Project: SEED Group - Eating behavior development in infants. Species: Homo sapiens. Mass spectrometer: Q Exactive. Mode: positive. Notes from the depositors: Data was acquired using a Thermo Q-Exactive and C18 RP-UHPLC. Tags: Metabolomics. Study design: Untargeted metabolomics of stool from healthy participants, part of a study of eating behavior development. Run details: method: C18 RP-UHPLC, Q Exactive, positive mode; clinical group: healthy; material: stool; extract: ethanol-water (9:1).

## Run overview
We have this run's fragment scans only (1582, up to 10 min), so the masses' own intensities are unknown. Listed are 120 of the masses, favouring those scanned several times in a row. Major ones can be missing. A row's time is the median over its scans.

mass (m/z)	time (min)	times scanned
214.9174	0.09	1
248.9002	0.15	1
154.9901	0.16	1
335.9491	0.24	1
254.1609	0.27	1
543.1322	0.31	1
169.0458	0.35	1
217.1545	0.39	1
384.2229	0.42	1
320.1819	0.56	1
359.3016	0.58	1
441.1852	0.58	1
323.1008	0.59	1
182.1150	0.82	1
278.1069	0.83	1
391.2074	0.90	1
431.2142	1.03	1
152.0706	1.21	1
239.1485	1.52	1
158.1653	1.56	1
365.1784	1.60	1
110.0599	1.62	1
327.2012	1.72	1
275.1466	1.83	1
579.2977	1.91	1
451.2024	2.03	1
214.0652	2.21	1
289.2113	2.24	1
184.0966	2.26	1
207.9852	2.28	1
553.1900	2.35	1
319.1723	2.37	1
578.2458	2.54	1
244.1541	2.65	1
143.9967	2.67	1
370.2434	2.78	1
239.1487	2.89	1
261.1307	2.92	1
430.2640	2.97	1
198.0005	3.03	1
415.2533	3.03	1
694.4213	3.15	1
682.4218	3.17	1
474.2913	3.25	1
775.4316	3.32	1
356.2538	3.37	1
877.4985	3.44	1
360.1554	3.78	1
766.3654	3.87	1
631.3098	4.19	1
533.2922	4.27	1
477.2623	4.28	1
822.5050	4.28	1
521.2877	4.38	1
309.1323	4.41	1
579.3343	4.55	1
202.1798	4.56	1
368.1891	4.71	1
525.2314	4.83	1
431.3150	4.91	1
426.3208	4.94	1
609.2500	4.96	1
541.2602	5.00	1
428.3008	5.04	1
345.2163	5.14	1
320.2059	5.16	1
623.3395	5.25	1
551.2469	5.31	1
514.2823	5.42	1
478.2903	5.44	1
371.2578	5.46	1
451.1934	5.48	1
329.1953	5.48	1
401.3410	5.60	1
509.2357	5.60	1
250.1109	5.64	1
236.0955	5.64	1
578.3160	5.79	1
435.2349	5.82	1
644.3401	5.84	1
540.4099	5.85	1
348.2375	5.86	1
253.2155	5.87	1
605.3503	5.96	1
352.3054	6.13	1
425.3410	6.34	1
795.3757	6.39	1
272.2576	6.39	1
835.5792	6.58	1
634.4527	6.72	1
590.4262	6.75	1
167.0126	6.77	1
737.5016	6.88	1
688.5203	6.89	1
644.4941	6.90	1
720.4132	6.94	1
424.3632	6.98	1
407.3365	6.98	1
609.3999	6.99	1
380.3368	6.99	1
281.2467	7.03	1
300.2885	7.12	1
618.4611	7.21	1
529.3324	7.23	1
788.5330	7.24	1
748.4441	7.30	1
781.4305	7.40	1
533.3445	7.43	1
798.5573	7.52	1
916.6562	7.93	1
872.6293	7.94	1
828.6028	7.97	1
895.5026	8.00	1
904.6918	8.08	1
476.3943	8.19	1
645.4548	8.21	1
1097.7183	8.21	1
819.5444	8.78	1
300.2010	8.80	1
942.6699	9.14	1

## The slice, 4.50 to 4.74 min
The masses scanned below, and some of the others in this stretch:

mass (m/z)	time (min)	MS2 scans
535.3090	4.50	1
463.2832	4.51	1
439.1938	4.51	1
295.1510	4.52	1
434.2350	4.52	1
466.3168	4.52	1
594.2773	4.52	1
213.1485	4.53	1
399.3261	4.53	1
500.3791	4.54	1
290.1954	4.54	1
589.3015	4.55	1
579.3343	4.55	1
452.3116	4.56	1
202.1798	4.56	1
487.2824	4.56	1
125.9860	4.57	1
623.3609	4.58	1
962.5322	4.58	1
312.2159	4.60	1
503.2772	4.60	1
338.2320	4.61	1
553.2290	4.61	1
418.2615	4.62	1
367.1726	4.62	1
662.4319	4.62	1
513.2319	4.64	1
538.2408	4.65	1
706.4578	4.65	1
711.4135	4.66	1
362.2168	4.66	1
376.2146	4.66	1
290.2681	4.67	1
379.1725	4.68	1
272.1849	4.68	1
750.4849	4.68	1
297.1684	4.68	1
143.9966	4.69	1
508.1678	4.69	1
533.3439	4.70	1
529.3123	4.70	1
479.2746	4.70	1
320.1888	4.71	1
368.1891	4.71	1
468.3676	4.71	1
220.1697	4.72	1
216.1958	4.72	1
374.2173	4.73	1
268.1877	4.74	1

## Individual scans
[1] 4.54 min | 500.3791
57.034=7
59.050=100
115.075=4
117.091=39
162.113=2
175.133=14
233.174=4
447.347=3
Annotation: [M+NH4]+ of C24H50O9, probably PPG (8), CC(O)COC(C)COC(C)COC(C)COC(C)COC(C)COC(C)COC(C)CO. Class: Organooxygen compounds.
Chance of each structure for C24H50O9 [M+NH4]+:
  PPG (8), CC(O)COC(C)COC(C)COC(C)COC(C)COC(C)COC(C)COC(C)CO, p=0.72
  CC(O)COC(C)COC(C)COC(C)COCC(C)OCC(C)OCC(C)OCC(C)O, p=0.06
  something else, p=0.22
Assigned peaks:
  m/z 233.174 C12H25O4+
  m/z 175.133 C9H19O3+
  m/z 117.091 C6H13O2+
  m/z 59.050 C3H7O+
  m/z 57.034 C3H5O+

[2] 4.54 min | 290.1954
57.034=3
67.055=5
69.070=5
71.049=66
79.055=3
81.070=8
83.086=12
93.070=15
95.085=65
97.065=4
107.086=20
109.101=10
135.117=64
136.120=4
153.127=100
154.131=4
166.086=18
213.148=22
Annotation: Ion C14H28NO5+, likely [M+NH4]+ of C14H24O5; structure open.
Assigned peaks:
  m/z 213.148 C12H21O3+ (C2H7NO2 lost)
  m/z 153.127 C10H17O+
  m/z 135.117 C10H15+
  m/z 109.101 C8H13+
  m/z 107.086 C8H11+
  m/z 95.085 C7H11+
  m/z 93.070 C7H9+
  m/z 83.086 C6H11+
  m/z 81.070 C6H9+
  m/z 71.049 C4H7O+
  m/z 69.070 C5H9+
  m/z 67.055 C5H7+

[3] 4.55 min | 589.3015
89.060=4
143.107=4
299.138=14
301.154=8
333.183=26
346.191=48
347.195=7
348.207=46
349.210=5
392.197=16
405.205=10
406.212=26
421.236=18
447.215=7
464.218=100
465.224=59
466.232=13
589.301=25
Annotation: Ion C33H41N4O6+, likely [M+H]+ of C33H40N4O6; structure open. Class: Tetrapyrroles and derivatives.
Chance of each structure for C33H40N4O6 [M+H]+:
  CC=C1C(=CC2=NC(=Cc3[nH]c(CC4NC(=O)C(CC)=C4C)c(C)c3CCC(=O)O)C(CCC(=O)O)=C2C)NC(=O)C1C (in silico), p=0.10
  something else, p=0.90
Assigned peaks:
  m/z 589.301 C33H41N4O6+ (precursor)
  m/z 466.232 C26H32N3O5+
  m/z 465.224 C28H33O6+
  m/z 464.218 C26H30N3O5+
  m/z 406.212 C24H28N3O3+
  m/z 392.197 C23H26N3O3+
  m/z 348.207 C22H26N3O+
  m/z 346.191 C22H24N3O+
  m/z 301.154 C17H21N2O3+
  m/z 299.138 C17H19N2O3+
  m/z 143.107 C8H15O2+

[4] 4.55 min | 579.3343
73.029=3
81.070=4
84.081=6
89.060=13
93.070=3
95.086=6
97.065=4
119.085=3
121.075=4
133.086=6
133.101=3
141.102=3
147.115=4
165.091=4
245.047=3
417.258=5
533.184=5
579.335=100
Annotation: Fragments with one fitting formula: 121.075 C7H9N2+, 119.085 C9H11+, 95.086 C7H11+, 93.070 C7H9+, 89.060 C4H9O2+, 84.081 C5H10N+, 81.070 C6H9+, 73.029 C3H5O2+. Formula: undetermined. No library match.

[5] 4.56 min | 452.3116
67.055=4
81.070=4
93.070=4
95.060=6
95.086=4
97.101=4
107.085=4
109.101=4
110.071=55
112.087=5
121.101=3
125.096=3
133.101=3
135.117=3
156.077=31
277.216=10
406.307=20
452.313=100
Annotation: Ion C24H42N3O5+, likely [M+H]+ of C24H41N3O5; structure open. Class: Carboxylic acids and derivatives.
Chance of each structure for C24H41N3O5 [M+H]+:
  O=C(O)CCCCCCCCCCCCCCCCC(=O)NC(Cc1cnc[nH]1)C(=O)O (in silico), p=0.12
  O=C(CCCCCCCC1OC1CCCCCCCCO)NC(Cc1cnc[nH]1)C(=O)O (in silico), p=0.04
  something else, p=0.84
Assigned peaks:
  m/z 452.313 C24H42N3O5+ (precursor)
  m/z 406.307 C23H40N3O3+ (CH2O2 lost)
  m/z 277.216 C18H29O2+
  m/z 156.077 C6H10N3O2+
  m/z 135.117 C10H15+
  m/z 125.096 C8H13O+
  m/z 121.101 C9H13+
  m/z 112.087 C5H10N3+
  m/z 110.071 C5H8N3+
  m/z 109.101 C8H13+
  m/z 107.085 C8H11+
  m/z 97.101 C7H13+
  m/z 95.086 C7H11+
  m/z 95.060 C5H7N2+
  m/z 93.070 C7H9+
  m/z 81.070 C6H9+
  m/z 67.055 C5H7+

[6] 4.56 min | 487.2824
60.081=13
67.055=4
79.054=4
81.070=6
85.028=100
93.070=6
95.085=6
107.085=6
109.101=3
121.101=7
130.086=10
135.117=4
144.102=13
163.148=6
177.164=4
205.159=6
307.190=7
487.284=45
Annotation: Fragments with one fitting formula: 163.148 C12H19+, 130.086 C6H12NO2+, 121.101 C9H13+, 107.085 C8H11+, 95.085 C7H11+, 93.070 C7H9+, 85.028 C4H5O2+, 81.070 C6H9+, 60.081 C3H10N+. Ranked ion formulas (unconfirmed): C24H43N2O6S+ 0.24. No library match.

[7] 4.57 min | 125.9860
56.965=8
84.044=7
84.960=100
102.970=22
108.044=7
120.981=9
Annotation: Likely calcium adduct ion: CaC3H4NO2+.

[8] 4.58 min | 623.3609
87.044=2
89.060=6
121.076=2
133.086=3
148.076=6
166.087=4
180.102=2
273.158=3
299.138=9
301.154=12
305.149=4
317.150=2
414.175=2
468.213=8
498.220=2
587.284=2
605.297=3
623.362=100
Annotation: Ion formula C28H56NaO13+; adduct and structure open. Another ion of the same compound would help confirm this.

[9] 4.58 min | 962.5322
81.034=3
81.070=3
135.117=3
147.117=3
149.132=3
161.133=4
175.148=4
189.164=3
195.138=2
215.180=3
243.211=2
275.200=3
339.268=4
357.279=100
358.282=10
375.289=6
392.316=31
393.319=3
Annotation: Tentatively CC(CCC(=O)O)C1CCC2C3CCC4CC(OS(=O)(=O)O)CCC4(C)C3CC(O)C12C or a related isomer (C24H40O7S, [2M+NH4]+). Another ion of the same compound would help confirm this.
Assigned peaks:
  m/z 392.316 C24H42NO3+
  m/z 375.289 C24H39O3+
  m/z 357.279 C24H37O2+
  m/z 339.268 C24H35O+
  m/z 175.148 C13H19+
  m/z 161.133 C12H17+

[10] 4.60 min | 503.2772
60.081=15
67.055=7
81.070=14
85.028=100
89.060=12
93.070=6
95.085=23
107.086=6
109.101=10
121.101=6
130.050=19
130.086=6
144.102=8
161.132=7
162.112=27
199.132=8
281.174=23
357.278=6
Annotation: Tentative composition C24H43N2O7S+.
Chance of each structure for C24H42N2O7S [M+H]+:
  CCCCCCCC=CC(CC(=O)OC(CC(=O)[O-])C[N+](C)(C)C)SCC(NC(C)=O)C(=O)O (in silico), p=0.10
  CCCCCCCC=CC(CC(=O)OC(CCC(=O)[O-])[N+](C)(C)C)SCC(NC(C)=O)C(=O)O (in silico), p=0.04
  something else, p=0.86
Assigned peaks:
  m/z 281.174 C16H25O4+
  m/z 199.132 C11H19O3+
  m/z 162.112 C7H16NO3+
  m/z 161.132 C12H17+
  m/z 144.102 C7H14NO2+
  m/z 130.086 C6H12NO2+
  m/z 130.050 C5H8NO3+
  m/z 121.101 C9H13+
  m/z 109.101 C8H13+
  m/z 107.086 C8H11+
  m/z 95.085 C7H11+
  m/z 93.070 C7H9+
  m/z 85.028 C4H5O2+
  m/z 81.070 C6H9+
  m/z 67.055 C5H7+
  m/z 60.081 C3H10N+

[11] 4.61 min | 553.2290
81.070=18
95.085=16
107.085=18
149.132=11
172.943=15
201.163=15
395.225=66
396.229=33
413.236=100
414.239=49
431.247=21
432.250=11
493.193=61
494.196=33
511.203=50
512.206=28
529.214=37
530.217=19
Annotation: Fragments with one fitting formula: 149.132 C11H17+, 107.085 C8H11+, 95.085 C7H11+, 81.070 C6H9+. Formula: undetermined. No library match.

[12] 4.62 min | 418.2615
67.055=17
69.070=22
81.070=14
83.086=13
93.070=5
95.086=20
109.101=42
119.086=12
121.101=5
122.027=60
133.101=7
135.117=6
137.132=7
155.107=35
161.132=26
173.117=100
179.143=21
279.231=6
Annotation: Ion C21H40NO5S+, likely [M+H]+ of C21H39NO5S; structure open. Class: Fatty Acyls.
Assigned peaks:
  m/z 279.231 C18H31O2+
  m/z 179.143 C12H19O+
  m/z 173.117 C9H17O3+
  m/z 161.132 C12H17+
  m/z 155.107 C9H15O2+
  m/z 137.132 C10H17+
  m/z 135.117 C10H15+
  m/z 122.027 C3H8NO2S+
  m/z 121.101 C9H13+
  m/z 119.086 C9H11+
  m/z 109.101 C8H13+
  m/z 95.086 C7H11+
  m/z 93.070 C7H9+
  m/z 83.086 C6H11+
  m/z 81.070 C6H9+
  m/z 69.070 C5H9+
  m/z 67.055 C5H7+

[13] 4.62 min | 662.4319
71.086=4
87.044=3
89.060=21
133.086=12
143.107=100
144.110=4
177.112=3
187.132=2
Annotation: [M+NH4]+ of C30H60O14, probably CCCCCC(=O)OCCOCCOCCOCCOCCOCCOCCOCCOCCOCCOCCOCCO. Class: Fatty Acyls.
Chance of each structure for C30H60O14 [M+NH4]+:
  CCCCCC(=O)OCCOCCOCCOCCOCCOCCOCCOCCOCCOCCOCCOCCO, p=0.74
  something else, p=0.26
Assigned peaks:
  m/z 143.107 C8H15O2+
  m/z 89.060 C4H9O2+

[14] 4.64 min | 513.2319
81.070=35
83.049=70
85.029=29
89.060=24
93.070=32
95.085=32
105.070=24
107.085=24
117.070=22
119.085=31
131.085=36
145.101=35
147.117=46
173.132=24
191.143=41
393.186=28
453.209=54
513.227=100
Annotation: Tentative composition C23H38NaO11+. Another ion of the same compound would help confirm this.
Assigned peaks:
  m/z 513.227 C23H38NaO11+ (precursor)
  m/z 453.209 C21H34NaO9+ (C2H4O2 lost)
  m/z 393.186 C19H30NaO7+
  m/z 191.143 C13H19O+
  m/z 173.132 C13H17+
  m/z 147.117 C11H15+
  m/z 145.101 C11H13+
  m/z 131.085 C10H11+
  m/z 119.085 C9H11+
  m/z 117.070 C9H9+
  m/z 107.085 C8H11+
  m/z 105.070 C8H9+
  m/z 95.085 C7H11+
  m/z 93.070 C7H9+
  m/z 89.060 C4H9O2+
  m/z 85.029 C4H5O2+
  m/z 83.049 C5H7O+
  m/z 81.070 C6H9+

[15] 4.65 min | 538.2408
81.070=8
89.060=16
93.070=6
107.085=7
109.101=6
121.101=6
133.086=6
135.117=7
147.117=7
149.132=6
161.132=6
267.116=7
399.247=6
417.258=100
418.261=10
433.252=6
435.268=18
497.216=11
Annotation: Fragments with one fitting formula: 161.132 C12H17+, 149.132 C11H17+, 147.117 C11H15+, 135.117 C10H15+, 121.101 C9H13+, 109.101 C8H13+, 107.085 C8H11+, 93.070 C7H9+, 89.060 C4H9O2+, 81.070 C6H9+. Formula: undetermined. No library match.

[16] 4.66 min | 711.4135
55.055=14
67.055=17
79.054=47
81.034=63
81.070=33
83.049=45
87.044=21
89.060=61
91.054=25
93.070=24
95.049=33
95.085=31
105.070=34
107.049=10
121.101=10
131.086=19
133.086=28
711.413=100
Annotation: Ion C32H64NaO15+, likely [M+Na]+ of C32H64O15; structure open. Another ion of the same compound would help confirm this.
Assigned peaks:
  m/z 711.413 C32H64NaO15+ (precursor)
  m/z 131.086 C10H11+
  m/z 121.101 C9H13+
  m/z 107.049 C7H7O+
  m/z 105.070 C8H9+
  m/z 95.085 C7H11+
  m/z 95.049 C6H7O+
  m/z 93.070 C7H9+
  m/z 91.054 C7H7+
  m/z 89.060 C4H9O2+
  m/z 87.044 C4H7O2+
  m/z 83.049 C5H7O+
  m/z 81.070 C6H9+
  m/z 81.034 C5H5O+
  m/z 79.054 C6H7+
  m/z 67.055 C5H7+
  m/z 55.055 C4H7+

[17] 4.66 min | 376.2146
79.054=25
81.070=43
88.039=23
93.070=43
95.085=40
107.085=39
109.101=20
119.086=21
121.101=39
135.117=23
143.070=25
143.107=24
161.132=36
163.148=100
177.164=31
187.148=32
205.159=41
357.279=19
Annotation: Ion C18H34NO5S+, likely [M+H]+ of C18H33NO5S; structure open.
Assigned peaks:
  m/z 205.159 C14H21O+
  m/z 187.148 C14H19+
  m/z 177.164 C13H21+
  m/z 163.148 C12H19+
  m/z 161.132 C12H17+
  m/z 143.107 C8H15O2+
  m/z 143.070 C7H11O3+
  m/z 135.117 C10H15+
  m/z 121.101 C9H13+
  m/z 119.086 C9H11+
  m/z 109.101 C8H13+
  m/z 107.085 C8H11+
  m/z 95.085 C7H11+
  m/z 93.070 C7H9+
  m/z 88.039 C3H6NO2+
  m/z 81.070 C6H9+
  m/z 79.054 C6H7+

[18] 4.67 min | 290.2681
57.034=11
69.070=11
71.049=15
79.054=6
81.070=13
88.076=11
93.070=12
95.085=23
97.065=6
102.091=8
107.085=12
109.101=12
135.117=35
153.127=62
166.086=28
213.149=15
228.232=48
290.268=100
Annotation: Tentative composition C16H36NO3+. This scan alone may not settle the call.
Chance of each structure for C16H35NO3 [M+H]+:
  N,N-bis(2-hydroxyethyl)dodecan-1-amine oxide, CCCCCCCCCCCC[N+]([O-])(CCO)CCO, p=0.19
  2-[decyl-[2-(2-hydroxyethoxy)ethyl]amino]ethanol, CCCCCCCCCCN(CCO)CCOCCO, p=0.17
  1-[bis(2-hydroxyethyl)amino]dodecan-2-ol, CCCCCCCCCCC(O)CN(CCO)CCO, p=0.04
  something else, p=0.60
Assigned peaks:
  m/z 290.268 C16H36NO3+ (precursor)
  m/z 228.232 C14H30NO+ (C2H6O2 lost)
  m/z 153.127 C10H17O+
  m/z 135.117 C10H15+
  m/z 109.101 C8H13+
  m/z 107.085 C8H11+
  m/z 102.091 C5H12NO+
  m/z 97.065 C6H9O+
  m/z 95.085 C7H11+
  m/z 93.070 C7H9+
  m/z 88.076 C4H10NO+
  m/z 81.070 C6H9+
  m/z 79.054 C6H7+
  m/z 71.049 C4H7O+
  m/z 69.070 C5H9+
  m/z 57.034 C3H5O+

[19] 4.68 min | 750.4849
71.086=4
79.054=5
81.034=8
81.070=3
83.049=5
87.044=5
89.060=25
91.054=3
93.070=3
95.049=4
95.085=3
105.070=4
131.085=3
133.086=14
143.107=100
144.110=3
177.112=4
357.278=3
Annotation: Ion C34H72NO16+, likely [M+NH4]+ of C34H68O16; structure open.
Chance of each structure for C34H68O16 [M+NH4]+:
  CCCCCC(=O)OCCOCCOCCOCCOCCOCCOCCOCCOCCOCCOCCOCCOCCOCCO (in silico), p=0.20
  something else, p=0.80
Assigned peaks:
  m/z 177.112 C8H17O4+
  m/z 143.107 C8H15O2+
  m/z 89.060 C4H9O2+
  m/z 87.044 C4H7O2+
  m/z 83.049 C5H7O+
  m/z 81.034 C5H5O+
  m/z 79.054 C6H7+

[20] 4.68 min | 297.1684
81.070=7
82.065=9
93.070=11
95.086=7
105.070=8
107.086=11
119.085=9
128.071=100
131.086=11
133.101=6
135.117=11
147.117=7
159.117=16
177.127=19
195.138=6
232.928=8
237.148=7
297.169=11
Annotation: Tentative composition C16H25O5+. This spectrum alone may not be enough to confirm it.

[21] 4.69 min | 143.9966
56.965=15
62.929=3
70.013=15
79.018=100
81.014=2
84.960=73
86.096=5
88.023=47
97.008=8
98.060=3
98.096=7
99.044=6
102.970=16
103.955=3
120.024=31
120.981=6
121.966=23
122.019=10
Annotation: Fragments with one fitting formula: 79.018 C5H3O+. Formula: undetermined. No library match.

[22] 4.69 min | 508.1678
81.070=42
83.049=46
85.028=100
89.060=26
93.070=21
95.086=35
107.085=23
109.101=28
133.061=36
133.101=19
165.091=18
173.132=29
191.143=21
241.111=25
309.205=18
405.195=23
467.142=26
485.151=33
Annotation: Fragments with one fitting formula: 173.132 C13H17+, 109.101 C8H13+, 107.085 C8H11+, 95.086 C7H11+, 93.070 C7H9+, 89.060 C4H9O2+, 85.028 C4H5O2+, 83.049 C5H7O+, 81.070 C6H9+. Formula: undetermined. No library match.

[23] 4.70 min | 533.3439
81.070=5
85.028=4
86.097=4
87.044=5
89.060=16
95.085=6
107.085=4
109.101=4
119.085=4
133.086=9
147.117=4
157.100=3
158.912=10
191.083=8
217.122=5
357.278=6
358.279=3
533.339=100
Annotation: Fragments with one fitting formula: 147.117 C11H15+, 119.085 C9H11+, 109.101 C8H13+, 107.085 C8H11+, 95.085 C7H11+, 89.060 C4H9O2+, 87.044 C4H7O2+, 86.097 C5H12N+, 85.028 C4H5O2+, 81.070 C6H9+. Formula: undetermined. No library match.

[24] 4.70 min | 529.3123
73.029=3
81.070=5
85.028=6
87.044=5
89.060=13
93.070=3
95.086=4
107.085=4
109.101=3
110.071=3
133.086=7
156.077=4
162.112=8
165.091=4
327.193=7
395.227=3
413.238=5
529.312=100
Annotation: Fragments with one fitting formula: 156.077 C6H10N3O2+, 109.101 C8H13+, 107.085 C8H11+, 95.086 C7H11+, 93.070 C7H9+, 89.060 C4H9O2+, 87.044 C4H7O2+, 85.028 C4H5O2+, 81.070 C6H9+, 73.029 C3H5O2+. Formula: undetermined. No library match.

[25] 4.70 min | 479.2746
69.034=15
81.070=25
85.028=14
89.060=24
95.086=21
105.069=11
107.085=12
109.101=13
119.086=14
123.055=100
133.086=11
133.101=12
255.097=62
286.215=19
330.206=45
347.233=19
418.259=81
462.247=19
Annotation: Tentative composition C25H39N2O7+.
Assigned peaks:
  m/z 462.247 C25H36NO7+ (NH3 lost)
  m/z 418.259 C24H36NO5+ (CH3NO2 lost)
  m/z 347.233 C20H31N2O3+
  m/z 330.206 C20H28NO3+
  m/z 286.215 C19H28NO+
  m/z 255.097 C11H15N2O5+
  m/z 123.055 C6H7N2O+
  m/z 119.086 C9H11+
  m/z 109.101 C8H13+
  m/z 107.085 C8H11+
  m/z 105.069 C8H9+
  m/z 95.086 C7H11+
  m/z 85.028 C4H5O2+
  m/z 81.070 C6H9+
  m/z 69.034 C4H5O+

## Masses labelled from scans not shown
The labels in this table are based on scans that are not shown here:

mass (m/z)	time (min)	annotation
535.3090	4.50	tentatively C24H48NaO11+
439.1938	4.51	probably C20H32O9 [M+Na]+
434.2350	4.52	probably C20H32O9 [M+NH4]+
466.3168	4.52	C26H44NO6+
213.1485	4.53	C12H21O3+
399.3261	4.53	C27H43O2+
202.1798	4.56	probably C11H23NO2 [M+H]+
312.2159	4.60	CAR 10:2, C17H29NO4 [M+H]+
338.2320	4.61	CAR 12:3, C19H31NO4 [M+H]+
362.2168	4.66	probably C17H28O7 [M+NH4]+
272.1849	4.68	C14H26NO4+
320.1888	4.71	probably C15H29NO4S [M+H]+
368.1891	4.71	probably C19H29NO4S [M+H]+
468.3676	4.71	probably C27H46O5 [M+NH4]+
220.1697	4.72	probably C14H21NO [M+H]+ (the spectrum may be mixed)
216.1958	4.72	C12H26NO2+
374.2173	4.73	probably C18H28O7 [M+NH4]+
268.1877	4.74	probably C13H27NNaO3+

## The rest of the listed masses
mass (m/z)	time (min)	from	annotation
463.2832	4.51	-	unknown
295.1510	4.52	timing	probably [M+Na]+ of the molecule that gives 290.1954 (C14H24O5)
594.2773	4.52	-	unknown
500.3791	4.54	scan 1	likely PPG (8), C24H50O9 [M+NH4]+, usually a lab contaminant
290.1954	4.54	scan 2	probably C14H24O5 [M+NH4]+
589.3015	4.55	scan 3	probably C33H40N4O6 [M+H]+
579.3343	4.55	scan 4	unknown
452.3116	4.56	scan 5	probably C24H41N3O5 [M+H]+
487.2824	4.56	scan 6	unknown
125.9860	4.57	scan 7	probably a calcium adduct ion
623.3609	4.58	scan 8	probably C28H56NaO13+
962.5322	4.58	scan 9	tentatively CC(CCC(=O)O)C1CCC2C3CCC4CC(OS(=O)(=O)O)CCC4(C)C3CC(O)C12C or an isomer, C24H40O7S [2M+NH4]+
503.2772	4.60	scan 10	tentatively C24H43N2O7S+
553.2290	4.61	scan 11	unknown
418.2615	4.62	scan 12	probably C21H39NO5S [M+H]+
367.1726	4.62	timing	probably [M+Na]+ of the molecule that gives 362.2168 (C17H28O7)
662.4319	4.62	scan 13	likely CCCCCC(=O)OCCOCCOCCOCCOCCOCCOCCOCCOCCOCCOCCOCCO, C30H60O14 [M+NH4]+, usually a lab contaminant
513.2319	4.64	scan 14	tentatively C23H38NaO11+
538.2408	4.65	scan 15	unknown
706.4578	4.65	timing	probably [M+NH4]+ of the molecule that gives 711.4135 (C32H64O15)
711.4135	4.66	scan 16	probably C32H64O15 [M+Na]+
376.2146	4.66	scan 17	probably C18H33NO5S [M+H]+
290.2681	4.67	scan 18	tentatively C16H36NO3+
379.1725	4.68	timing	probably [M+Na]+ of the molecule that gives 374.2173 (C18H28O7)
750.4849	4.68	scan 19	probably C34H68O16 [M+NH4]+
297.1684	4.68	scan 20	tentatively C16H25O5+
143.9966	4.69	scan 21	unknown
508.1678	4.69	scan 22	unknown
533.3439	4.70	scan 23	unknown
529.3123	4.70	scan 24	unknown
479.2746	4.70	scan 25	tentatively C25H39N2O7+

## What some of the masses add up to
- At 4.54 min, 2 masses probably come from one molecule, C14H24O5: 290.1954 [M+NH4]+ and 295.1510 [M+Na]+.
- At 4.66 min, 2 masses probably come from one molecule, C32H64O15: 711.4135 [M+Na]+ and 706.4578 [M+NH4]+.
- At 4.66 min, 2 masses probably come from one molecule, C17H28O7: 362.2168 [M+NH4]+ and 367.1726 [M+Na]+.
- At 4.73 min, 2 masses probably come from one molecule, C18H28O7: 374.2173 [M+NH4]+ and 379.1725 [M+Na]+.